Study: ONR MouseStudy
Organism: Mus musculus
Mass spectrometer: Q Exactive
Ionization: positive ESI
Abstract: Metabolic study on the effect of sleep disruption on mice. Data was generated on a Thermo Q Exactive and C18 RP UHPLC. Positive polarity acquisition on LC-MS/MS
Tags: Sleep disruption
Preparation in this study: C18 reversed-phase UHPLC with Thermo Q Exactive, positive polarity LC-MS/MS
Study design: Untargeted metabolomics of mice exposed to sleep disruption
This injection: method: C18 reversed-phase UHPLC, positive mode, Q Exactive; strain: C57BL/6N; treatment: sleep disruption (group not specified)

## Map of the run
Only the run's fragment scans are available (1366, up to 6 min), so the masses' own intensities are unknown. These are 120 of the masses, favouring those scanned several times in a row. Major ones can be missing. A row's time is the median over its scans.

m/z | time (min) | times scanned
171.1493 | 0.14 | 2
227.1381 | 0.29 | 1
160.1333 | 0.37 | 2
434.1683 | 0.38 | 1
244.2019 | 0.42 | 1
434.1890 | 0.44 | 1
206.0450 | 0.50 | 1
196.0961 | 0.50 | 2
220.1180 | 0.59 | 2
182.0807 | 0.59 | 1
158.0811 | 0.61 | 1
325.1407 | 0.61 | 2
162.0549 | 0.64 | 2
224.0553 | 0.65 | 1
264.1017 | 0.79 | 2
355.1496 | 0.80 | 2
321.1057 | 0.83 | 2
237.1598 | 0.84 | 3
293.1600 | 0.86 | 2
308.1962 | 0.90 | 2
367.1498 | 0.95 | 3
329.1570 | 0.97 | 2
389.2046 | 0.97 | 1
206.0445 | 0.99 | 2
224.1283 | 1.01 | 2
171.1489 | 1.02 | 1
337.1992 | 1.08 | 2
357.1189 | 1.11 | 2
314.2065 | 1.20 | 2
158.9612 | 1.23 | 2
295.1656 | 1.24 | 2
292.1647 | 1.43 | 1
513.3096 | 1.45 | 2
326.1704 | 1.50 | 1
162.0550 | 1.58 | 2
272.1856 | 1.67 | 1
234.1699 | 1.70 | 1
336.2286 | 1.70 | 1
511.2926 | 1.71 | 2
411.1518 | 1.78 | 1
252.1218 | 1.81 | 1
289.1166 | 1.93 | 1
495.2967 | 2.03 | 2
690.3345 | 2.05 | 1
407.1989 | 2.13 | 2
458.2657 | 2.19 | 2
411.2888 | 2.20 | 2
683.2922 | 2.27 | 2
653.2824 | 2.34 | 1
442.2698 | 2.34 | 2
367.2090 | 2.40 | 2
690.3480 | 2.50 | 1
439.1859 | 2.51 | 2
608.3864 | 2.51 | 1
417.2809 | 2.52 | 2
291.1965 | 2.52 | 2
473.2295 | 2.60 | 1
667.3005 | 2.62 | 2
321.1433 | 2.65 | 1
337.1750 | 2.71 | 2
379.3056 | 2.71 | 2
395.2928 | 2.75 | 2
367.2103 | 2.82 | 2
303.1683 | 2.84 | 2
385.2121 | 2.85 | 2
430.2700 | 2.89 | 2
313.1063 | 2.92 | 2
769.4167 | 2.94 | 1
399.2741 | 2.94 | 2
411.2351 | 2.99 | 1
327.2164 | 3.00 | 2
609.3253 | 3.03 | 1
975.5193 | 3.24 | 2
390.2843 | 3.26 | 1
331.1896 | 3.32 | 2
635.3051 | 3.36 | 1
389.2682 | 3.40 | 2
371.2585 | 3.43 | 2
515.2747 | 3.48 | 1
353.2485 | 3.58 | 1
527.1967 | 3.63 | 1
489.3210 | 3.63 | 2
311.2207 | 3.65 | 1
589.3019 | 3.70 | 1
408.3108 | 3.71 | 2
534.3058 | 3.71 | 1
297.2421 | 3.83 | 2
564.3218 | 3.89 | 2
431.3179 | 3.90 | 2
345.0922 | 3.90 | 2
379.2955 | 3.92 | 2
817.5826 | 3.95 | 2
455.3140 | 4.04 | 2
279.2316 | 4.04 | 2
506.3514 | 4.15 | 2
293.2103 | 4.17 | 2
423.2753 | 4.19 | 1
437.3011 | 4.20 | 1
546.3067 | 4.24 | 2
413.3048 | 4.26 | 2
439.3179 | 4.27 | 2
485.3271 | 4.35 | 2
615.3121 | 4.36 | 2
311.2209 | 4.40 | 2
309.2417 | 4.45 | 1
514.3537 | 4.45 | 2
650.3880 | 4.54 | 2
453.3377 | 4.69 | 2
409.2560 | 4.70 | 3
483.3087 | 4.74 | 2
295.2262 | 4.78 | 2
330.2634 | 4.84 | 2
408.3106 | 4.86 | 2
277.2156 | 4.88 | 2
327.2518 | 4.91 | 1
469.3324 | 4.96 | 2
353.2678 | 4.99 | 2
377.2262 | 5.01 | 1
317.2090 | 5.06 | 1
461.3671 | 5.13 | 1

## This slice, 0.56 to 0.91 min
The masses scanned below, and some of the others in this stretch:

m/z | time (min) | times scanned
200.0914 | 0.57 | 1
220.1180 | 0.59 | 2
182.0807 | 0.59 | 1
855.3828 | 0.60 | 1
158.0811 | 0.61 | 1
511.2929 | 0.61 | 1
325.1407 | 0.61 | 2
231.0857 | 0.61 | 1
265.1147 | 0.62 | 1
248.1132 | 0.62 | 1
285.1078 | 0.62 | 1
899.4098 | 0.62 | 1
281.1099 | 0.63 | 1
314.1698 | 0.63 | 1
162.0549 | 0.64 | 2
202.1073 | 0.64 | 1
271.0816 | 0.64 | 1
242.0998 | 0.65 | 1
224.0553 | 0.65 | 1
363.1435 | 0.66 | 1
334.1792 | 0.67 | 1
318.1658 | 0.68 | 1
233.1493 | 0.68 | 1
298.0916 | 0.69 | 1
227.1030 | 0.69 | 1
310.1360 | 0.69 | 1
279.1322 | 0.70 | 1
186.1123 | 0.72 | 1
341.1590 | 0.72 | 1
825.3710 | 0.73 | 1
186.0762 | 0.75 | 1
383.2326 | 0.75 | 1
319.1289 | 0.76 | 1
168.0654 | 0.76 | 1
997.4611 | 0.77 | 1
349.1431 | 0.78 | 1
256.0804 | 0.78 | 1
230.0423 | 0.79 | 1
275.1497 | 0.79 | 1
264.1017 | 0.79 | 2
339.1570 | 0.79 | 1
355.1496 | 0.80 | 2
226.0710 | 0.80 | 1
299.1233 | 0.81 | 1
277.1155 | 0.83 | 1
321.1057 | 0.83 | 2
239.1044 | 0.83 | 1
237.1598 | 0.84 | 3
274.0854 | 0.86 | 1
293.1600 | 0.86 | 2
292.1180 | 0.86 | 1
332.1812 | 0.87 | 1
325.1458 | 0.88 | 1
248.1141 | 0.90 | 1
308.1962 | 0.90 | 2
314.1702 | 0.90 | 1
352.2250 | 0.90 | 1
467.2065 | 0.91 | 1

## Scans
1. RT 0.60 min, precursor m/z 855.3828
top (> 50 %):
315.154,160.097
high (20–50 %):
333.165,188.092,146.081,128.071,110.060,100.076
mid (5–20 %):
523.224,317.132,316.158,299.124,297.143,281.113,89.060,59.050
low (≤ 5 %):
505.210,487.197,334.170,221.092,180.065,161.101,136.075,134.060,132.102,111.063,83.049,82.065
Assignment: Fragments with one fitting formula: 146.081 C6H12NO3+, 89.060 C4H9O2+, 59.050 C3H7O+.

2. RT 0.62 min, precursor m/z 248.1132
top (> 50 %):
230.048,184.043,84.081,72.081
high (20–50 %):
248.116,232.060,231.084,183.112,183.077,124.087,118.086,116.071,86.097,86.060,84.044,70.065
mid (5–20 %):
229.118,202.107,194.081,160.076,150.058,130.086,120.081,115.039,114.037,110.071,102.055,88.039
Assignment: Ion formula probably C10H18NO6+. (p = 0.57). Class: Carboxylic acids and derivatives.
Fragment ions: m/z 248.116 C10H18NO6+ (precursor); m/z 202.107 C9H16NO4+ (CH2O2 lost); m/z 194.081 C10H12NO3+ (3 H2O lost); m/z 130.086 C6H12NO2+; m/z 120.081 C8H10N+; m/z 118.086 C5H12NO2+; m/z 116.071 C5H10NO2+; m/z 115.039 C5H7O3+; m/z 102.055 C4H8NO2+; m/z 88.039 C3H6NO2+; m/z 86.097 C5H12N+; m/z 86.060 C4H8NO+; m/z 84.081 C5H10N+; m/z 84.044 C4H6NO+; m/z 72.081 C4H10N+; m/z 70.065 C4H8N+

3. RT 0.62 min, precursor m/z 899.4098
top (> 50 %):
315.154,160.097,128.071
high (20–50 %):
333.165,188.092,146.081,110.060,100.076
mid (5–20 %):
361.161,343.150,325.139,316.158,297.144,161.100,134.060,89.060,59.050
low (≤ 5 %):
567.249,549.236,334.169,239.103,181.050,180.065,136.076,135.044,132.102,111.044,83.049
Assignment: Fragments with one fitting formula: 146.081 C6H12NO3+, 89.060 C4H9O2+, 59.050 C3H7O+.

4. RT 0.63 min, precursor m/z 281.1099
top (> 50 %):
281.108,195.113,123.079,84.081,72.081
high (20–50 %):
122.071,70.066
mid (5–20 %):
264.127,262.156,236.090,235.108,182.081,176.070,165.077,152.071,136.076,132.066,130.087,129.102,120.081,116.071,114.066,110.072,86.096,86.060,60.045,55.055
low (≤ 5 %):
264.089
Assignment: Losses from the precursor: CH3NO to 236.090. Fragments with one fitting formula: 132.066 C5H10NO3+, 120.081 C8H10N+, 116.071 C5H10NO2+, 86.096 C5H12N+, 86.060 C4H8NO+, 84.081 C5H10N+, 72.081 C4H10N+, 70.066 C4H8N+, 60.045 C2H6NO+, 55.055 C4H7+. Commonly read as 86.096 (leucine or isoleucine immonium), 84.081 (lysine or pipecolate immonium), 70.066 (proline immonium), though other structures fit.

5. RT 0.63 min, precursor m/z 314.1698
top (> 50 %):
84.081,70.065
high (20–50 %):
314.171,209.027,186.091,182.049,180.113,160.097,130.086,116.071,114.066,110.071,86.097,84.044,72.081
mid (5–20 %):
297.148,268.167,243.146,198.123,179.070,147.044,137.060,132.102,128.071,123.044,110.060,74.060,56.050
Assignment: Ion formula probably C14H24N3O5+. (p = 0.61).
Fragment ions: m/z 314.171 C14H24N3O5+ (precursor); m/z 268.167 C13H22N3O3+ (CH2O2 lost); m/z 198.123 C9H16N3O2+; m/z 186.091 C12H12NO+; m/z 180.113 C9H14N3O+; m/z 179.070 C10H11O3+; m/z 160.097 C7H14NO3+; m/z 147.044 C9H7O2+; m/z 137.060 C8H9O2+; m/z 132.102 C6H14NO2+; m/z 130.086 C6H12NO2+; m/z 128.071 C6H10NO2+; m/z 123.044 C7H7O2+; m/z 116.071 C5H10NO2+; m/z 114.066 C4H8N3O+; m/z 110.071 C5H8N3+; m/z 110.060 C6H8NO+; m/z 86.097 C5H12N+; m/z 84.081 C5H10N+; m/z 84.044 C4H6NO+; m/z 74.060 C3H8NO+; m/z 72.081 C4H10N+; m/z 70.065 C4H8N+; m/z 56.050 C3H6N+

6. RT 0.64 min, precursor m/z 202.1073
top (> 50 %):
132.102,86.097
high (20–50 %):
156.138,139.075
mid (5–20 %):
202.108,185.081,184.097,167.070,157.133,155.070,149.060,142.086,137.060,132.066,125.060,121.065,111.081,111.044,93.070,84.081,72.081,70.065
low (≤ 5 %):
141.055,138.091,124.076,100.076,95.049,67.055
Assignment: Likely formula C9H15NO4 ([M+H]+, ion C9H16NO4+). (p = 0.72).
Fragment ions: m/z 202.108 C9H16NO4+ (precursor); m/z 185.081 C9H13O4+ (NH3 lost); m/z 184.097 C9H14NO3+ (H2O lost); m/z 167.070 C9H11O3+ (H2O + NH3 lost); m/z 155.070 C8H11O3+ (CH5NO lost); m/z 149.060 C9H9O2+ (2 H2O + NH3 lost); m/z 142.086 C7H12NO2+ (C2H4O2 lost); m/z 141.055 C7H9O3+ (C2H7NO lost); m/z 139.075 C8H11O2+ (CH5NO2 lost); m/z 138.091 C8H12NO+ (CH2O2 + H2O lost); m/z 137.060 C8H9O2+; m/z 132.102 C6H14NO2+ (C3H2O2 lost); m/z 132.066 C5H10NO3+ (C4H6O lost); m/z 125.060 C7H9O2+ (C2H7NO2 lost); m/z 124.076 C7H10NO+ (C2H6O3 lost); m/z 121.065 C8H9O+; m/z 111.081 C7H11O+ (C2H5NO3 lost); m/z 111.044 C6H7O2+ (C3H9NO2 lost); m/z 100.076 C5H10NO+; m/z 95.049 C6H7O+; m/z 93.070 C7H9+; m/z 86.097 C5H12N+; m/z 84.081 C5H10N+; m/z 72.081 C4H10N+; m/z 70.065 C4H8N+; m/z 67.055 C5H7+

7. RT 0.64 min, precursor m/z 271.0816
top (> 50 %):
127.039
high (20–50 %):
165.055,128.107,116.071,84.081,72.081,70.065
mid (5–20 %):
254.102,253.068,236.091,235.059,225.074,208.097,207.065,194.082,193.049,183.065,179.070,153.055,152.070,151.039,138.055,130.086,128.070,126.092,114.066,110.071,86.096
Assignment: Losses from the precursor: CH2O2 + H2O to 207.065. Fragments with one fitting formula: 116.071 C5H10NO2+, 84.081 C5H10N+, 70.065 C4H8N+. Commonly read as 84.081 (lysine or pipecolate immonium), 70.065 (proline immonium), though other structures fit.

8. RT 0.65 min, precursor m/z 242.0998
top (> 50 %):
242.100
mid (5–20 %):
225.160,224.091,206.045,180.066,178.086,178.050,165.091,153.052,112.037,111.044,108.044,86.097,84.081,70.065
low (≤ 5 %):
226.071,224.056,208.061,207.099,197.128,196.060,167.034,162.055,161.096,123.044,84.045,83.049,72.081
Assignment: [M+Na]+ of C9H17NO5, probably pantothenic acid, CC(C)(CO)C(O)C(=O)NCCC(=O)O. This scan alone may not settle the call. (p = 0.72).
Fragment ions: m/z 242.100 C9H17NNaO5+ (precursor); m/z 224.091 C9H15NNaO4+ (H2O lost); m/z 196.060 C7H11NNaO4+ (C2H6O lost); m/z 153.052 C6H10NaO3+ (C3H7NO2 lost); m/z 123.044 C7H7O2+; m/z 112.037 C3H7NNaO2+; m/z 111.044 C6H7O2+; m/z 108.044 C6H6NO+; m/z 86.097 C5H12N+; m/z 84.081 C5H10N+; m/z 84.045 C4H6NO+; m/z 83.049 C5H7O+; m/z 72.081 C4H10N+; m/z 70.065 C4H8N+
Candidates for C9H17NO5 [M+Na]+, with the chance of each: pantothenic acid, CC(C)(CO)C(O)C(=O)NCCC(=O)O: 72%; not listed: 28%

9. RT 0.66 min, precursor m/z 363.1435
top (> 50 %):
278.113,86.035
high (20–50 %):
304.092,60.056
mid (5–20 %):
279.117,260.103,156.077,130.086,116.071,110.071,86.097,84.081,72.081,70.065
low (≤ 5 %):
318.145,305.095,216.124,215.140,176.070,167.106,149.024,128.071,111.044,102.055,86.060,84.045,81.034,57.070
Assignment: Fragments with one fitting formula: 116.071 C5H10NO2+, 86.097 C5H12N+, 84.081 C5H10N+, 72.081 C4H10N+, 70.065 C4H8N+. Commonly read as 84.081 (lysine or pipecolate immonium), though other structures fit.

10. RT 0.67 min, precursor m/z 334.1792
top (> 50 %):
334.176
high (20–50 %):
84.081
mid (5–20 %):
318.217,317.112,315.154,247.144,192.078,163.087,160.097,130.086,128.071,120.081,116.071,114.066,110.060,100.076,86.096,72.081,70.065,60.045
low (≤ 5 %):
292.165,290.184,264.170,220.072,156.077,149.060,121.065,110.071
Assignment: Fragments with one fitting formula: 120.081 C8H10N+, 116.071 C5H10NO2+, 86.096 C5H12N+, 84.081 C5H10N+, 72.081 C4H10N+, 70.065 C4H8N+, 60.045 C2H6NO+. Commonly read as 120.081 (phenylalanine immonium), 86.096 (leucine or isoleucine immonium), 84.081 (lysine or pipecolate immonium), though other structures fit.

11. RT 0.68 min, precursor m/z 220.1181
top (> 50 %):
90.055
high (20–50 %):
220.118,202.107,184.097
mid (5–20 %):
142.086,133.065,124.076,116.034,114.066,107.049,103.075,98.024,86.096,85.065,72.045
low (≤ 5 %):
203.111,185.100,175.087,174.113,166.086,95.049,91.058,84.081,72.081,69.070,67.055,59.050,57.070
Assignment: Appears at about the same time as scan 8, and the two masses fit one molecule, C9H17NO5, as [M+Na]+ there and [M+H]+ here. Level 2: pantothenic acid | C9H17NO5 | [M+H]+ | CC(C)(CO)C(O)C(=O)NCCC(=O)O. Compound class: Organic oxygen compounds / Organooxygen compounds.
Fragment ions: m/z 220.118 C9H18NO5+ (precursor); m/z 202.107 C9H16NO4+ (H2O lost); m/z 184.097 C9H14NO3+ (2 H2O lost); m/z 174.113 C8H16NO3+ (CH2O2 lost); m/z 166.086 C9H12NO2+ (3 H2O lost); m/z 142.086 C7H12NO2+ (C2H6O3 lost); m/z 124.076 C7H10NO+; m/z 116.034 C4H6NO3+; m/z 103.075 C5H11O2+; m/z 98.024 C4H4NO2+; m/z 95.049 C6H7O+; m/z 90.055 C3H8NO2+; m/z 86.096 C5H12N+; m/z 85.065 C5H9O+; m/z 72.045 C3H6NO+; m/z 69.070 C5H9+; m/z 67.055 C5H7+; m/z 59.050 C3H7O+; m/z 57.070 C4H9+

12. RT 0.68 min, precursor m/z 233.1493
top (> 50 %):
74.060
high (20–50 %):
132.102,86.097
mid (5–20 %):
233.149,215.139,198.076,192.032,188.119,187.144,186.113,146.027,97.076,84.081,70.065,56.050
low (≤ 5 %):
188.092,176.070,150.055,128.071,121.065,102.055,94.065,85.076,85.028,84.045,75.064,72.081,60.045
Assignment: Likely formula C10H20N2O4 ([M+H]+, ion C10H21N2O4+). (p = 0.93). Class: Carboxylic acids and derivatives.
Fragment ions: m/z 233.149 C10H21N2O4+ (precursor); m/z 215.139 C10H19N2O3+ (H2O lost); m/z 187.144 C9H19N2O2+ (CH2O2 lost); m/z 186.113 C9H16NO3+ (CH5NO lost); m/z 132.102 C6H14NO2+; m/z 97.076 C5H9N2+; m/z 86.097 C5H12N+; m/z 85.028 C4H5O2+; m/z 84.081 C5H10N+; m/z 84.045 C4H6NO+; m/z 74.060 C3H8NO+; m/z 70.065 C4H8N+; m/z 56.050 C3H6N+

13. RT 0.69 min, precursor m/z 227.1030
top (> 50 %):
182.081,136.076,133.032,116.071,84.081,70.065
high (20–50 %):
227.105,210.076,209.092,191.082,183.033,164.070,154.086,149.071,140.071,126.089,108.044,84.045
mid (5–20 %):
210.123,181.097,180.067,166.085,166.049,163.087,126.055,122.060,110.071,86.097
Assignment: Likely formula C10H14N2O4 ([M+H]+, ion C10H15N2O4+). (p = 0.78). Class: Carboxylic acids and derivatives.
Fragment ions: m/z 210.076 C10H12NO4+ (NH3 lost); m/z 209.092 C10H13N2O3+ (H2O lost); m/z 191.082 C10H11N2O2+ (2 H2O lost); m/z 182.081 C9H12NO3+ (CH3NO lost); m/z 181.097 C9H13N2O2+ (CH2O2 lost); m/z 180.067 C9H10NO3+ (CH5NO lost); m/z 166.085 C9H12NO2+ (CH3NO2 lost); m/z 166.049 C8H8NO3+ (C2H7NO lost); m/z 164.070 C9H10NO2+ (CH5NO2 lost); m/z 163.087 C9H11N2O+ (CH2O2 + H2O lost); m/z 154.086 C8H12NO2+ (C2H3NO2 lost); m/z 149.071 C8H9N2O+ (C2H6O3 lost); m/z 140.071 C7H10NO2+ (C3H5NO2 lost); m/z 136.076 C8H10NO+ (C2H5NO3 lost); m/z 126.055 C6H8NO2+; m/z 122.060 C7H8NO+; m/z 116.071 C5H10NO2+; m/z 108.044 C6H6NO+; m/z 86.097 C5H12N+; m/z 84.081 C5H10N+; m/z 84.045 C4H6NO+; m/z 70.065 C4H8N+

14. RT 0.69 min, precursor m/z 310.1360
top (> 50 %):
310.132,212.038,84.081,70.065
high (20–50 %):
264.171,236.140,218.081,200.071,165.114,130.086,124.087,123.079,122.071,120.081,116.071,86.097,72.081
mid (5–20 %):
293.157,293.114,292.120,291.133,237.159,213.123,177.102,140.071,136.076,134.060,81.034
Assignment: Fragments with one fitting formula: 120.081 C8H10N+, 116.071 C5H10NO2+, 86.097 C5H12N+, 84.081 C5H10N+, 72.081 C4H10N+, 70.065 C4H8N+. Commonly read as 120.081 (phenylalanine immonium), 86.097 (leucine or isoleucine immonium), 84.081 (lysine or pipecolate immonium), though other structures fit.

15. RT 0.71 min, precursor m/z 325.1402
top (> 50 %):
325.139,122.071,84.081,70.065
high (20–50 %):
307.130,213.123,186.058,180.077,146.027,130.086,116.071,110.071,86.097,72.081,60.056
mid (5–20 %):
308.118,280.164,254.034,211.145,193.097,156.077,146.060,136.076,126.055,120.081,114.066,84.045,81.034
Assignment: Ion formula probably C15H21N2O6+. This scan alone may not settle the call. (p = 0.72).
Fragment ions: m/z 325.139 C15H21N2O6+ (precursor); m/z 307.130 C15H19N2O5+ (H2O lost); m/z 213.123 C10H17N2O3+; m/z 211.145 C11H19N2O2+; m/z 193.097 C10H13N2O2+; m/z 180.077 C10H12O3+•; m/z 146.060 C9H8NO+; m/z 136.076 C8H10NO+; m/z 130.086 C6H12NO2+; m/z 126.055 C6H8NO2+; m/z 120.081 C8H10N+; m/z 116.071 C5H10NO2+; m/z 86.097 C5H12N+; m/z 84.081 C5H10N+; m/z 84.045 C4H6NO+; m/z 81.034 C5H5O+; m/z 72.081 C4H10N+; m/z 70.065 C4H8N+

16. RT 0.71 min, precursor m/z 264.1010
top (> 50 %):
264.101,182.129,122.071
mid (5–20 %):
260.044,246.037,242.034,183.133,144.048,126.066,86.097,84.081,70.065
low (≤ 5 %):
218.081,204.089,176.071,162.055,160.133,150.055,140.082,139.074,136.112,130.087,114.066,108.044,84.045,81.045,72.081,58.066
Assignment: Fragments with one fitting formula: 86.097 C5H12N+, 84.081 C5H10N+, 70.065 C4H8N+. Ranked ion formulas (unconfirmed): C9H18N3O4S+ 0.13.

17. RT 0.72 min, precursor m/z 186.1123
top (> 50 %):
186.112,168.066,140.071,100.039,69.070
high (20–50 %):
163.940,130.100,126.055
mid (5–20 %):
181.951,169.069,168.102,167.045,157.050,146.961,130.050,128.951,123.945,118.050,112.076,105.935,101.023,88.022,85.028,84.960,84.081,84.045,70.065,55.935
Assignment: Ion formula probably C9H16NO3+. (p = 0.72).
Fragment ions: m/z 186.112 C9H16NO3+ (precursor); m/z 168.102 C9H14NO2+ (H2O lost); m/z 140.071 C7H10NO2+ (C2H6O lost); m/z 130.050 C5H8NO3+ (C4H8 lost); m/z 126.055 C6H8NO2+ (C3H8O lost); m/z 118.050 C4H8NO3+ (C5H8 lost); m/z 112.076 C6H10NO+ (C3H6O2 lost); m/z 101.023 C4H5O3+ (C5H11N lost); m/z 100.039 C4H6NO2+ (C5H10O lost); m/z 85.028 C4H5O2+; m/z 84.081 C5H10N+; m/z 84.045 C4H6NO+; m/z 70.065 C4H8N+; m/z 69.070 C5H9+

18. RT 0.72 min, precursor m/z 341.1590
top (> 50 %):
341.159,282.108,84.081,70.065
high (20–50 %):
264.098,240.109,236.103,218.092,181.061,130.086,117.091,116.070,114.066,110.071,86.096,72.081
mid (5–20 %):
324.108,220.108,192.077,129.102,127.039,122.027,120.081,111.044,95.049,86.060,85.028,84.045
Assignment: Fragments with one fitting formula: 120.081 C8H10N+, 116.070 C5H10NO2+, 86.096 C5H12N+, 86.060 C4H8NO+, 85.028 C4H5O2+, 84.081 C5H10N+, 84.045 C4H6NO+, 72.081 C4H10N+, 70.065 C4H8N+. Commonly read as 86.096 (leucine or isoleucine immonium), 84.081 (lysine or pipecolate immonium), 84.045 (glutamate or glutamine fragment), though other structures fit.

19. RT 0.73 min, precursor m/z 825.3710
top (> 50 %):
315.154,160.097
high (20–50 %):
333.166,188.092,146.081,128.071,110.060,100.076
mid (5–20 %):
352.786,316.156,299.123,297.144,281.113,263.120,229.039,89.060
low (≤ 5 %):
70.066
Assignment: Fragments with one fitting formula: 146.081 C6H12NO3+, 89.060 C4H9O2+.

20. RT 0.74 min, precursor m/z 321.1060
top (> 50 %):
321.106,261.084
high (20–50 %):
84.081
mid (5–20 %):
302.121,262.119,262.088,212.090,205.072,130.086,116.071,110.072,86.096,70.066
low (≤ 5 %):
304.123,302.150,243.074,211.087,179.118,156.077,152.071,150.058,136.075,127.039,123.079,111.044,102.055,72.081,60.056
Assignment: Losses from the precursor: C2H4O2 to 261.084. Fragments with one fitting formula: 116.071 C5H10NO2+, 86.096 C5H12N+, 84.081 C5H10N+, 72.081 C4H10N+, 70.066 C4H8N+. Commonly read as 84.081 (lysine or pipecolate immonium), though other structures fit.

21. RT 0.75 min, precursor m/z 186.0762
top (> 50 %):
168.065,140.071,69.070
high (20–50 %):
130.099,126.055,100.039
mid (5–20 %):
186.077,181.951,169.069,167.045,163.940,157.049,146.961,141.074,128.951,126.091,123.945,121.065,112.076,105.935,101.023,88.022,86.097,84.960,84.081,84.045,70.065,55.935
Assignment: Likely formula C8H11NO4 ([M+H]+, ion C8H12NO4+). (p = 0.85).
Fragment ions: m/z 186.077 C8H12NO4+ (precursor); m/z 168.065 C8H10NO3+ (H2O lost); m/z 157.049 C7H9O4+ (CH3N lost); m/z 140.071 C7H10NO2+ (CH2O2 lost); m/z 126.055 C6H8NO2+ (C2H4O2 lost); m/z 112.076 C6H10NO+ (C2H2O3 lost); m/z 101.023 C4H5O3+ (C4H7NO lost); m/z 100.039 C4H6NO2+ (C4H6O2 lost); m/z 86.097 C5H12N+ (C3O4 lost); m/z 84.081 C5H10N+; m/z 84.045 C4H6NO+; m/z 70.065 C4H8N+; m/z 69.070 C5H9+

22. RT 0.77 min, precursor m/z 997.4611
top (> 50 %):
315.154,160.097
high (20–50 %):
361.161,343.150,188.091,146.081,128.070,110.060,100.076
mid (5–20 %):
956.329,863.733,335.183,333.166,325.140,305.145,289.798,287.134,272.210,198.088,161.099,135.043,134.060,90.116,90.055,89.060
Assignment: Fragments with one fitting formula: 146.081 C6H12NO3+, 90.055 C3H8NO2+, 89.060 C4H9O2+.

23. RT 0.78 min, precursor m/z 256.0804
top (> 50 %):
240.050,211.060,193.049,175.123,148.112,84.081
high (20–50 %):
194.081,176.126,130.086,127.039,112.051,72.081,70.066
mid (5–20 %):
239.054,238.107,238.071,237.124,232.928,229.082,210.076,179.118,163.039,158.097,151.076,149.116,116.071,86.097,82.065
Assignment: Ion formula probably C11H14NO6+. (p = 0.78).
Fragment ions: m/z 240.050 C10H10NO6+ (CH4 lost); m/z 239.054 C11H11O6+ (NH3 lost); m/z 238.071 C11H12NO5+ (H2O lost); m/z 211.060 C10H11O5+ (CH3NO lost); m/z 210.076 C10H12NO4+ (CH2O2 lost); m/z 194.081 C10H12NO3+ (CH2O3 lost); m/z 193.049 C10H9O4+ (CH5NO2 lost); m/z 163.039 C9H7O3+ (C2H7NO3 lost); m/z 151.076 C9H11O2+; m/z 127.039 C6H7O3+; m/z 116.071 C5H10NO2+; m/z 84.081 C5H10N+; m/z 82.065 C5H8N+; m/z 72.081 C4H10N+; m/z 70.066 C4H8N+

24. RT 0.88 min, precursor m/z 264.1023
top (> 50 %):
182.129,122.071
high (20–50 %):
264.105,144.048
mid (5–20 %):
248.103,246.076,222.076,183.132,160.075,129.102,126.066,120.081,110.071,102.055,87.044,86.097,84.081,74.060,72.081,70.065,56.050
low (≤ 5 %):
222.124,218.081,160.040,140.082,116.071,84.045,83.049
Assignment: Fragments with one fitting formula: 102.055 C4H8NO2+, 87.044 C4H7O2+, 86.097 C5H12N+, 84.081 C5H10N+, 74.060 C3H8NO+, 72.081 C4H10N+, 70.065 C4H8N+, 56.050 C3H6N+. Commonly read as 84.081 (lysine or pipecolate immonium), 70.065 (proline immonium), though other structures fit.

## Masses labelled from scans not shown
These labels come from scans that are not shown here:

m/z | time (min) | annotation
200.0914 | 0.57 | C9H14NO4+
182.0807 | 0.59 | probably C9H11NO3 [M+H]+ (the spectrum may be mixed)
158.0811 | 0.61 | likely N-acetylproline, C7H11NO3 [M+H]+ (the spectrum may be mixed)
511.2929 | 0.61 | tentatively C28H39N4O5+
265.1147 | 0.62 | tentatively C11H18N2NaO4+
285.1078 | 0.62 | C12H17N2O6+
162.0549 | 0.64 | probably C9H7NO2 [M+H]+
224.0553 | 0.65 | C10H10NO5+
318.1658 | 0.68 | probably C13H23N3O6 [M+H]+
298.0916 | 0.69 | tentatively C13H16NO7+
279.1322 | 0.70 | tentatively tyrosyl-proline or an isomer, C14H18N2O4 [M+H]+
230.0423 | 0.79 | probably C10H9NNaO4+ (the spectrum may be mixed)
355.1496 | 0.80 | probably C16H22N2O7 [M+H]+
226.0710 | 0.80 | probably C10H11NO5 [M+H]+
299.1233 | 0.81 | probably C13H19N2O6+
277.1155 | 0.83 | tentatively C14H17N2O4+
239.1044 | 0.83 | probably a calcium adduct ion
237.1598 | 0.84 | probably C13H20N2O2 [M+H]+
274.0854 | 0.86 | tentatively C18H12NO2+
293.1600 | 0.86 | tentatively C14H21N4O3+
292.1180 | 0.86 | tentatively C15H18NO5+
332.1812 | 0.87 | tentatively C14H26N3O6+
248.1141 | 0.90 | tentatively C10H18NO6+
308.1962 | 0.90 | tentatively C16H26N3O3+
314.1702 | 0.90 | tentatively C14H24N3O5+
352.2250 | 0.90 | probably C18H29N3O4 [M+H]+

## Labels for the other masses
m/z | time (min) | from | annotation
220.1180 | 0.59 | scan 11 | putatively pantothenic acid, C9H17NO5 [M+H]+
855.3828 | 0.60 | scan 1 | unassigned
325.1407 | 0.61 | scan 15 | tentatively C15H21N2O6+
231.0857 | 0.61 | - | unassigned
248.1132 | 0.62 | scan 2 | tentatively C10H18NO6+
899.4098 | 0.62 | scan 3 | unassigned
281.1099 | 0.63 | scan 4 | unassigned
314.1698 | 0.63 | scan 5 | tentatively C14H24N3O5+
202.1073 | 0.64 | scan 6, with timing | probably [M+H-H2O]+ of the molecule that gives 220.1180 (putatively pantothenic acid)
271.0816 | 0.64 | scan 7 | unassigned
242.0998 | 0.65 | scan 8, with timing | probably [M+Na]+ of the molecule that gives 220.1180 (putatively pantothenic acid)
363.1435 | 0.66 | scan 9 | unassigned
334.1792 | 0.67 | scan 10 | unassigned
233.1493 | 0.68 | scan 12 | probably C10H20N2O4 [M+H]+
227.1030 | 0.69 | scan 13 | probably C10H14N2O4 [M+H]+
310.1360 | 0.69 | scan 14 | unassigned
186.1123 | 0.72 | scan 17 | tentatively C9H16NO3+
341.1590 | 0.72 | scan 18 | unassigned
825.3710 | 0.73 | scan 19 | unassigned
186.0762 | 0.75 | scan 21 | probably C8H11NO4 [M+H]+
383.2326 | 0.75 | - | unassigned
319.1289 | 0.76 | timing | probably [M+H-2H2O]+ of the molecule that gives 355.1496 (C16H22N2O7)
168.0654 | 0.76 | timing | probably [M+H-H2O]+ of the molecule that gives 186.0762 (C8H11NO4)
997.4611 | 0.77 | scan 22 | unassigned
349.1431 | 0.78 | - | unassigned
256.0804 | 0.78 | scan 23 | tentatively C11H14NO6+
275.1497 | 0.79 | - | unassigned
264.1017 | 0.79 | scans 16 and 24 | unassigned
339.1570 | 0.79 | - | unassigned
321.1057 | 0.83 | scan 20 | unassigned
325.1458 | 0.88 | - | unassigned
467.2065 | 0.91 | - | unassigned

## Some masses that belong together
- At 0.59 min, 3 masses probably come from one molecule, putatively pantothenic acid (C9H17NO5): 220.1180 [M+H]+, 242.0998 [M+Na]+ and 202.1073 [M+H-H2O]+.
- At 0.75 min, 2 masses probably come from one molecule, C8H11NO4: 186.0762 [M+H]+ and 168.0654 [M+H-H2O]+.
- At 0.80 min, 2 masses probably come from one molecule, C16H22N2O7: 355.1496 [M+H]+ and 319.1289 [M+H-2H2O]+.